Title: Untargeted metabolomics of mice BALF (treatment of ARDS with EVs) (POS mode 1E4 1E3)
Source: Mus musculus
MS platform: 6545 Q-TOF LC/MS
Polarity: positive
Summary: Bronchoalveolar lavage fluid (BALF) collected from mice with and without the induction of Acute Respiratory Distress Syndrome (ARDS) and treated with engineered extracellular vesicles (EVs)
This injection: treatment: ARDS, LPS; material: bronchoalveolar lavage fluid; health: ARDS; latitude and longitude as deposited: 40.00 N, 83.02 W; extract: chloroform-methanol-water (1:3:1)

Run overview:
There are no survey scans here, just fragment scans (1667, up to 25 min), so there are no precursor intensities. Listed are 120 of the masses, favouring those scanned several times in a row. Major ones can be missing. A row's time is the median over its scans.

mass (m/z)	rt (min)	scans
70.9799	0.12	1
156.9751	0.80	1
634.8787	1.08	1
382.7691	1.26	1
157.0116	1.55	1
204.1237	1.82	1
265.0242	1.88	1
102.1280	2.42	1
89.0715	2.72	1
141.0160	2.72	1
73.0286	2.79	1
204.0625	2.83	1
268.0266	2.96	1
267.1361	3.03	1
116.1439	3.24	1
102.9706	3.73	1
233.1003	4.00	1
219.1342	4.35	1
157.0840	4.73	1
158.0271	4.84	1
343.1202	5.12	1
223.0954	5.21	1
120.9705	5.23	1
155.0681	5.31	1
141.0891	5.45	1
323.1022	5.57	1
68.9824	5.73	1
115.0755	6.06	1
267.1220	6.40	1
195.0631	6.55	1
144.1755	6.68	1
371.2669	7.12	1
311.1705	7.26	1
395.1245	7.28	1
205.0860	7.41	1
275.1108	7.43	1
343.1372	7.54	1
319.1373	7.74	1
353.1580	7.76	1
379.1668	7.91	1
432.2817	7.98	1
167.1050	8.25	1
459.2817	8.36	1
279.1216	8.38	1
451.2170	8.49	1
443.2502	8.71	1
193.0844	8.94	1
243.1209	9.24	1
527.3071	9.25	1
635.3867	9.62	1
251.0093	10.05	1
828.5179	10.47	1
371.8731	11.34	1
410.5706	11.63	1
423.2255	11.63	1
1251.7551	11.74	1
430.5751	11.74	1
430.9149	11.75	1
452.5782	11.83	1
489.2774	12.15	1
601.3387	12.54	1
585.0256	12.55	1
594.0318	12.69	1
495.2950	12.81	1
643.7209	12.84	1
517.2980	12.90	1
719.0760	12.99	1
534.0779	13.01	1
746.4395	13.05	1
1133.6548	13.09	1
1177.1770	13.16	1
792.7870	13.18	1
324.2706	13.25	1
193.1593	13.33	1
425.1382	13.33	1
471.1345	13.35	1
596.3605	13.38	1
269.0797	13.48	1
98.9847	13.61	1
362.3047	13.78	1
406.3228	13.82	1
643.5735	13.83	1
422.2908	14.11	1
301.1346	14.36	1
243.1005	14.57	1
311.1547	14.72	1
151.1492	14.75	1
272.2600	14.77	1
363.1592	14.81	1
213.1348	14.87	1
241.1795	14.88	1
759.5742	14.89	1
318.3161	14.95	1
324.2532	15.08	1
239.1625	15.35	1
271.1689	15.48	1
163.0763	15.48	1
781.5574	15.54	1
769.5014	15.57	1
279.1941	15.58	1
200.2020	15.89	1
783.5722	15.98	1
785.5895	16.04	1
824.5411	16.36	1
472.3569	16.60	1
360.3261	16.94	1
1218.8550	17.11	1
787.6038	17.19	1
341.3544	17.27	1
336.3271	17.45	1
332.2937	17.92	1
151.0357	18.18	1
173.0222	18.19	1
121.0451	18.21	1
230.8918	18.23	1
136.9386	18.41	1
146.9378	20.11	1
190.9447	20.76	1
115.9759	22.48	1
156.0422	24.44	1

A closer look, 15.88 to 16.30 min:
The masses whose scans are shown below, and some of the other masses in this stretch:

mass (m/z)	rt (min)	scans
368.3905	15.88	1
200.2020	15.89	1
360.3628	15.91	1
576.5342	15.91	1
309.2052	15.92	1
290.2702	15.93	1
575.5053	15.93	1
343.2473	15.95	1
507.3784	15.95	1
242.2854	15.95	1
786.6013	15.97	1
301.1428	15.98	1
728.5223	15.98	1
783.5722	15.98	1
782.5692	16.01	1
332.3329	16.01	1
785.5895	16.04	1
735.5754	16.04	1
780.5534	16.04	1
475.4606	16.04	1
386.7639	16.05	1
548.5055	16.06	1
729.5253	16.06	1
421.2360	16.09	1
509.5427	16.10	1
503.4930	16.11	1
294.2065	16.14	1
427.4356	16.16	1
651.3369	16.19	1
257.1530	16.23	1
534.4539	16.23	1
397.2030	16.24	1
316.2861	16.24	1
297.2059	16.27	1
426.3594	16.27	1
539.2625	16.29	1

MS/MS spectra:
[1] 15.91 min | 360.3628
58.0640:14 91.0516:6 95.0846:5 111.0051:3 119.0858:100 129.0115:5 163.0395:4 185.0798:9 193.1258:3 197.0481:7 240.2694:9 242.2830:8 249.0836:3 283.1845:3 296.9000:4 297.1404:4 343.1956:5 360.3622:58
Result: The ion is C25H46N+. A better scan would help confirm this. (p = 0.94)

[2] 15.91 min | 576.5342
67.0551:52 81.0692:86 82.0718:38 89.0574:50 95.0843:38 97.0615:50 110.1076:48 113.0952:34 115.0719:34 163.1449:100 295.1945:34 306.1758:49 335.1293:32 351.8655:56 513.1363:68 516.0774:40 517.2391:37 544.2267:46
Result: No annotation.

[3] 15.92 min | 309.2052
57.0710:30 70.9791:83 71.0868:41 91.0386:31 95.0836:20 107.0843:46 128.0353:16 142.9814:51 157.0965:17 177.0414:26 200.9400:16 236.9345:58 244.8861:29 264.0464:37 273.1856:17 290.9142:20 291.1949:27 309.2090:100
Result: Losses from the precursor: H2O to 291.1949.

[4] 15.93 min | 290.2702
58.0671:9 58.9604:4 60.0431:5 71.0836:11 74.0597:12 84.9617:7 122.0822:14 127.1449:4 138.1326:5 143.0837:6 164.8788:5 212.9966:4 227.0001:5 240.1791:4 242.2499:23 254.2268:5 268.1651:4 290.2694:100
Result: Peaks explained: 122.0822 C4H12NO3+, 74.0597 C3H8NO+. Tentative composition C16H36NO3+.

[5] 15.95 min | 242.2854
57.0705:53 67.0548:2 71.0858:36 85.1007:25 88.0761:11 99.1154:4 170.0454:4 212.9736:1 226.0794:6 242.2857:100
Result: Assigned ions: 71.0858 C5H11+, 57.0705 C4H9+. The ion is C16H36N+. (p = 1.00) Class: Organonitrogen compounds.

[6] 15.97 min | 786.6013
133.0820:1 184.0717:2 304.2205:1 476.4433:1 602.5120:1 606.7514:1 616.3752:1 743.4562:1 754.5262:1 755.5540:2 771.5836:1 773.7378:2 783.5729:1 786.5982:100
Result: Tentative composition C44H85NO8P+.

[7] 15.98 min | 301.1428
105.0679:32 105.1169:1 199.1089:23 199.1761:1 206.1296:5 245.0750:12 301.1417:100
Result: Tentative composition C16H22NaO4+. (p = 0.83).
Chance of each structure for C16H22O4 [M+Na]+: 1-O-ethyl 6-O-(2-phenylethyl) hexanedioate, CCOC(=O)CCCCC(=O)OCCc1ccccc1 (4%); CCC(=O)OCCCCC(=O)OCCc1ccccc1 (in silico) (4%); Oxalic acid, isohexyl 2-phenylethyl ester, CC(C)CCCOC(=O)C(=O)OCCc1ccccc1 (3%); something else (89%)

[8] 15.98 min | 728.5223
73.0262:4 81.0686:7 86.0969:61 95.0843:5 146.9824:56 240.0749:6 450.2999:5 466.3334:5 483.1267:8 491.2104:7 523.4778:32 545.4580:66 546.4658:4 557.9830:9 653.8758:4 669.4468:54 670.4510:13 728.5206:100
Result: Likely formula C38H76NO8P ([M+Na]+, ion C38H76NNaO8P+). (p = 0.72) Class: Glycerophospholipids.

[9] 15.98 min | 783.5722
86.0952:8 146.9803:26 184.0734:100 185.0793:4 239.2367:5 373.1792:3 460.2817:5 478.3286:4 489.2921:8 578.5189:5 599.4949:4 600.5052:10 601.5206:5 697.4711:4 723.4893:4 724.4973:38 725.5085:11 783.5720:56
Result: The ion is C42H82NNaO8P+. (p = 0.93) Class: Glycerophospholipids. The selected precursor is its M+1 isotope peak.

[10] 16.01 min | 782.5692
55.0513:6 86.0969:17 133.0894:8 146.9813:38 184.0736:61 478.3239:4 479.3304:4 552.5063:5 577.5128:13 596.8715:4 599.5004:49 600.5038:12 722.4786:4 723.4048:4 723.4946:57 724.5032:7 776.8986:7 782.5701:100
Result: The ion is C42H82NNaO8P+. (p = 0.97) Class: Glycerophospholipids.

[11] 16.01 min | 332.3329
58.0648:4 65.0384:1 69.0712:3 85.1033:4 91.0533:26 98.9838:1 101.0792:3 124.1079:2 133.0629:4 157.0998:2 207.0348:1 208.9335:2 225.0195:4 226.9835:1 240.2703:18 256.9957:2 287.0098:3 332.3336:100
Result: Peaks explained: 240.2703 C16H34N+, 58.0648 C3H8N+. [M]+ of C23H42N; probably Benzyl-dimethyl-tetradecylammonium, CCCCCCCCCCCCCC[N+](C)(C)Cc1ccccc1 or a near isomer.

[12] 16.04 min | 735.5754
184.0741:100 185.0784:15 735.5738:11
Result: Ranked ion formulas (unconfirmed): C42H80NaO8+ 0.09.

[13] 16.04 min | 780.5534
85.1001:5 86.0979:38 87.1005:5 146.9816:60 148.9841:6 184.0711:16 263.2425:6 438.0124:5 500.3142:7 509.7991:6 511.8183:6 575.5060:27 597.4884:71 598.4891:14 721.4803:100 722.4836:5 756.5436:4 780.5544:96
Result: Peaks explained: 721.4803 C39H71NaO8P+, 146.9816 C2H5NaO4P+. Likely formula C42H80NO8P ([M+Na]+, ion C42H80NNaO8P+). (p = 0.94) Class: Glycerophospholipids.

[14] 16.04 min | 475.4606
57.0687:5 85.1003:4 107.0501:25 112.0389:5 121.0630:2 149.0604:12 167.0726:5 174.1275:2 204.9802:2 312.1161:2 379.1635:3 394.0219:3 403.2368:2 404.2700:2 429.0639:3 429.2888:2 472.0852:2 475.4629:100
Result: Tentative composition C29H60N2NaO+. This ion alone may not settle the call.

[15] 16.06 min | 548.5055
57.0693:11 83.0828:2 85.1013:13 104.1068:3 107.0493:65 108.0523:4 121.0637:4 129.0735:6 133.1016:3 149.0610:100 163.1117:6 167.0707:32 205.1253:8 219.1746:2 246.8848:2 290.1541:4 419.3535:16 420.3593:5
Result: Assigned ions: 419.3535 C27H47O3+, 167.0707 C9H11O3+, 149.0610 C9H9O2+, 107.0493 C7H7O+, 85.1013 C6H13+, 57.0693 C4H9+. Tentatively Irganox 1076, CCCCCCCCCCCCCCCCCCOC(=O)CCc1cc(C(C)(C)C)c(O)c(C(C)(C)C)c1 or a related isomer (C35H62O3, [M+NH4]+). (p = 0.65) Class: Fatty Acyls.

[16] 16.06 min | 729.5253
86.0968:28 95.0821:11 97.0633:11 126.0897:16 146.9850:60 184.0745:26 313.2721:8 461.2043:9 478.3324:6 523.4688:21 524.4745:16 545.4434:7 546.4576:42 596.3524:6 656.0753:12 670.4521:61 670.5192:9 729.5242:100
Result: Tentative composition C38H76NNaO8P+. (p = 0.73) Class: Glycerophospholipids. The selected precursor is its M+1 isotope peak.

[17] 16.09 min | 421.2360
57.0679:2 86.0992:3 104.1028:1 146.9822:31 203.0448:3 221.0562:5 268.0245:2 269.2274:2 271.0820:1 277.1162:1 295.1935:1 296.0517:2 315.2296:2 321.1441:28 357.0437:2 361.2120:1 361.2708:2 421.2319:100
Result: [M+Na]+ of C18H39O7P; best candidate, uncertain: Tri(butoxyethyl)phosphate, CCCCOCCOP(=O)(OCCOCCCC)OCCOCCCC. (p = 0.53). Class: Organic phosphoric acids and derivatives. A better scan would help confirm this.
Chance of each structure for C18H39O7P [M+Na]+: Tri(butoxyethyl)phosphate, CCCCOCCOP(=O)(OCCOCCCC)OCCOCCCC (63%); something else (37%)

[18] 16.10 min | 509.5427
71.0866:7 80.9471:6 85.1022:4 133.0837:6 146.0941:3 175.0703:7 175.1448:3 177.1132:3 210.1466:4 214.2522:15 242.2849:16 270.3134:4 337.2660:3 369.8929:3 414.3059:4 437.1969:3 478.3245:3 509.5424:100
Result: No annotation.

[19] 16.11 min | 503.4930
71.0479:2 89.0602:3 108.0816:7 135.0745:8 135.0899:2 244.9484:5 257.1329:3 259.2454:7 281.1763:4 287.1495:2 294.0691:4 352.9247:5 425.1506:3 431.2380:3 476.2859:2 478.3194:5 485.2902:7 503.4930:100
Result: The ion is C31H64N2NaO+. This ion alone may not settle the call.

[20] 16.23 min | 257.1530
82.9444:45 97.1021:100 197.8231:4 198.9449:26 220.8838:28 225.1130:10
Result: Tentative composition C15H22NaO2+. A better scan would help confirm this. (p = 0.80).
Chance of each structure for C15H22O2 [M+Na]+: 2-Ethylhexyl benzoate, CCCCC(CC)COC(=O)c1ccccc1 (33%); something else (67%)

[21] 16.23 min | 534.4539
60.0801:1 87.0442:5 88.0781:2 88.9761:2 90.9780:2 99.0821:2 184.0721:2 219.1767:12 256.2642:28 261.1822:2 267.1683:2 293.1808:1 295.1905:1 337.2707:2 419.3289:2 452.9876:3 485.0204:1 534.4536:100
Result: Fragment formulas: 295.1905 C17H27O4+, 256.2642 C16H34NO+, 87.0442 C4H7O2+, 60.0801 C3H10N+. Tentative composition C33H60NO4+. (p = 0.81).
Chance of each structure for C33H56O4 [M+NH4]+: CCCCCCCCCCCCCCCC(=O)OCC(C=COC(C)=O)=CCC1C(C)=CCCC1(C)C (8%); CCCCCCCCCCCCC(=O)CCCCC(=O)OCC1C(C)=CC(=O)C2C(C)(C)CCCC12C (4%); something else (88%)

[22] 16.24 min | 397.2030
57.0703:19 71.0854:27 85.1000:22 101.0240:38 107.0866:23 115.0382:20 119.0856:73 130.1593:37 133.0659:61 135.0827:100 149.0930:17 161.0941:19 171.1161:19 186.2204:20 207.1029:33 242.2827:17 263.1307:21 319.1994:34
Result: Assigned product ions: 133.0659 C9H9O+, 119.0856 C9H11+, 101.0240 C4H5O3+. Tentative composition C24H29O5+.

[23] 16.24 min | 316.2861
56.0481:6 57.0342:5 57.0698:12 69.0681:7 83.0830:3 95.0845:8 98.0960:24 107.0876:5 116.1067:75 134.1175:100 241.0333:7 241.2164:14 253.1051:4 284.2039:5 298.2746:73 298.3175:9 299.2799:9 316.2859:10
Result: Peaks explained: 298.2746 C18H36NO2+, 241.2164 C15H29O2+, 134.1175 C6H16NO2+, 116.1067 C6H14NO+, 98.0960 C6H12N+, 57.0698 C4H9+. [M+H]+ of C18H37NO3; probably N,N-bis(2-hydroxypropyl)dodecanamide, CCCCCCCCCCCC(=O)N(CC(C)O)CC(C)O or a near isomer. (p = 0.75) Class: Fatty Acyls.

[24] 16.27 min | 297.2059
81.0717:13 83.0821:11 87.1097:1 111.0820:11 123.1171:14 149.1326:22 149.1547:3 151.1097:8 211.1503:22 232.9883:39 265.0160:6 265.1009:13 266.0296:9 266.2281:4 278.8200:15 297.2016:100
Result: Not annotated.

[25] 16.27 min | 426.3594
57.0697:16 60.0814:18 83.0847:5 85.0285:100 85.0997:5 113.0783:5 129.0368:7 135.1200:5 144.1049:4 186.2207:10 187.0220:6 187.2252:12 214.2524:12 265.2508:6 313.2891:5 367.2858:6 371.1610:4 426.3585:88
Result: Fragment formulas: 85.0285 C4H5O2+, 60.0814 C3H10N+, 57.0697 C4H9+. Level 3: CAR 18:1 | C25H47NO4 | [M+H]+.

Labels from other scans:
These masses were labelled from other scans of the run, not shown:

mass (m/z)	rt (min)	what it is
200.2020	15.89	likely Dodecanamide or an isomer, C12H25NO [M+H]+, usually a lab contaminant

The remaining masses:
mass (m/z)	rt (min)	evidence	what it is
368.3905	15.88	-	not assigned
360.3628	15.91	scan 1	probably C25H46N+
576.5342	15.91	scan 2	not assigned
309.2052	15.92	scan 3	not assigned
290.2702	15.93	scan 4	tentatively C16H36NO3+
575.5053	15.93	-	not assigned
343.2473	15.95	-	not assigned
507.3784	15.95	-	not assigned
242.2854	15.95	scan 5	C16H36N+
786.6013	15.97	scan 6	tentatively C44H85NO8P+
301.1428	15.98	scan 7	tentatively C16H22NaO4+
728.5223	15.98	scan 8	probably C38H76NO8P [M+Na]+
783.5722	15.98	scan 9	perhaps an isotope peak of C42H82NNaO8P+
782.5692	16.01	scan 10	C42H82NNaO8P+
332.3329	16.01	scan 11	likely Benzyl-dimethyl-tetradecylammonium or an isomer, C23H42N [M]+, usually a lab contaminant
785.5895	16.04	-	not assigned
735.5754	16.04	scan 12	not assigned
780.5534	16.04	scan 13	probably C42H80NO8P [M+Na]+
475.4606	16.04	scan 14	tentatively C29H60N2NaO+
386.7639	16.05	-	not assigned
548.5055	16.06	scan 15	tentatively Irganox 1076 or an isomer, C35H62O3 [M+NH4]+, usually a lab contaminant
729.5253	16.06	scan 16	perhaps an isotope peak of C38H76NNaO8P+
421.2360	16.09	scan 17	tentatively Tri(butoxyethyl)phosphate, C18H39O7P [M+Na]+, usually a lab contaminant
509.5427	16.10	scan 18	not assigned
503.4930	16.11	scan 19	probably C31H64N2NaO+
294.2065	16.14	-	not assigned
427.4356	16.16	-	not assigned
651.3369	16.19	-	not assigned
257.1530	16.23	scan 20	tentatively C15H22NaO2+
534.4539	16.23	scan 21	tentatively C33H60NO4+
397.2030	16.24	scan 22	tentatively C24H29O5+
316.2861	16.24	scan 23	likely N,N-bis(2-hydroxypropyl)dodecanamide or an isomer, C18H37NO3 [M+H]+, usually a lab contaminant
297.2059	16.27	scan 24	not assigned
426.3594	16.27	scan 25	CAR 18:1, C25H47NO4 [M+H]+
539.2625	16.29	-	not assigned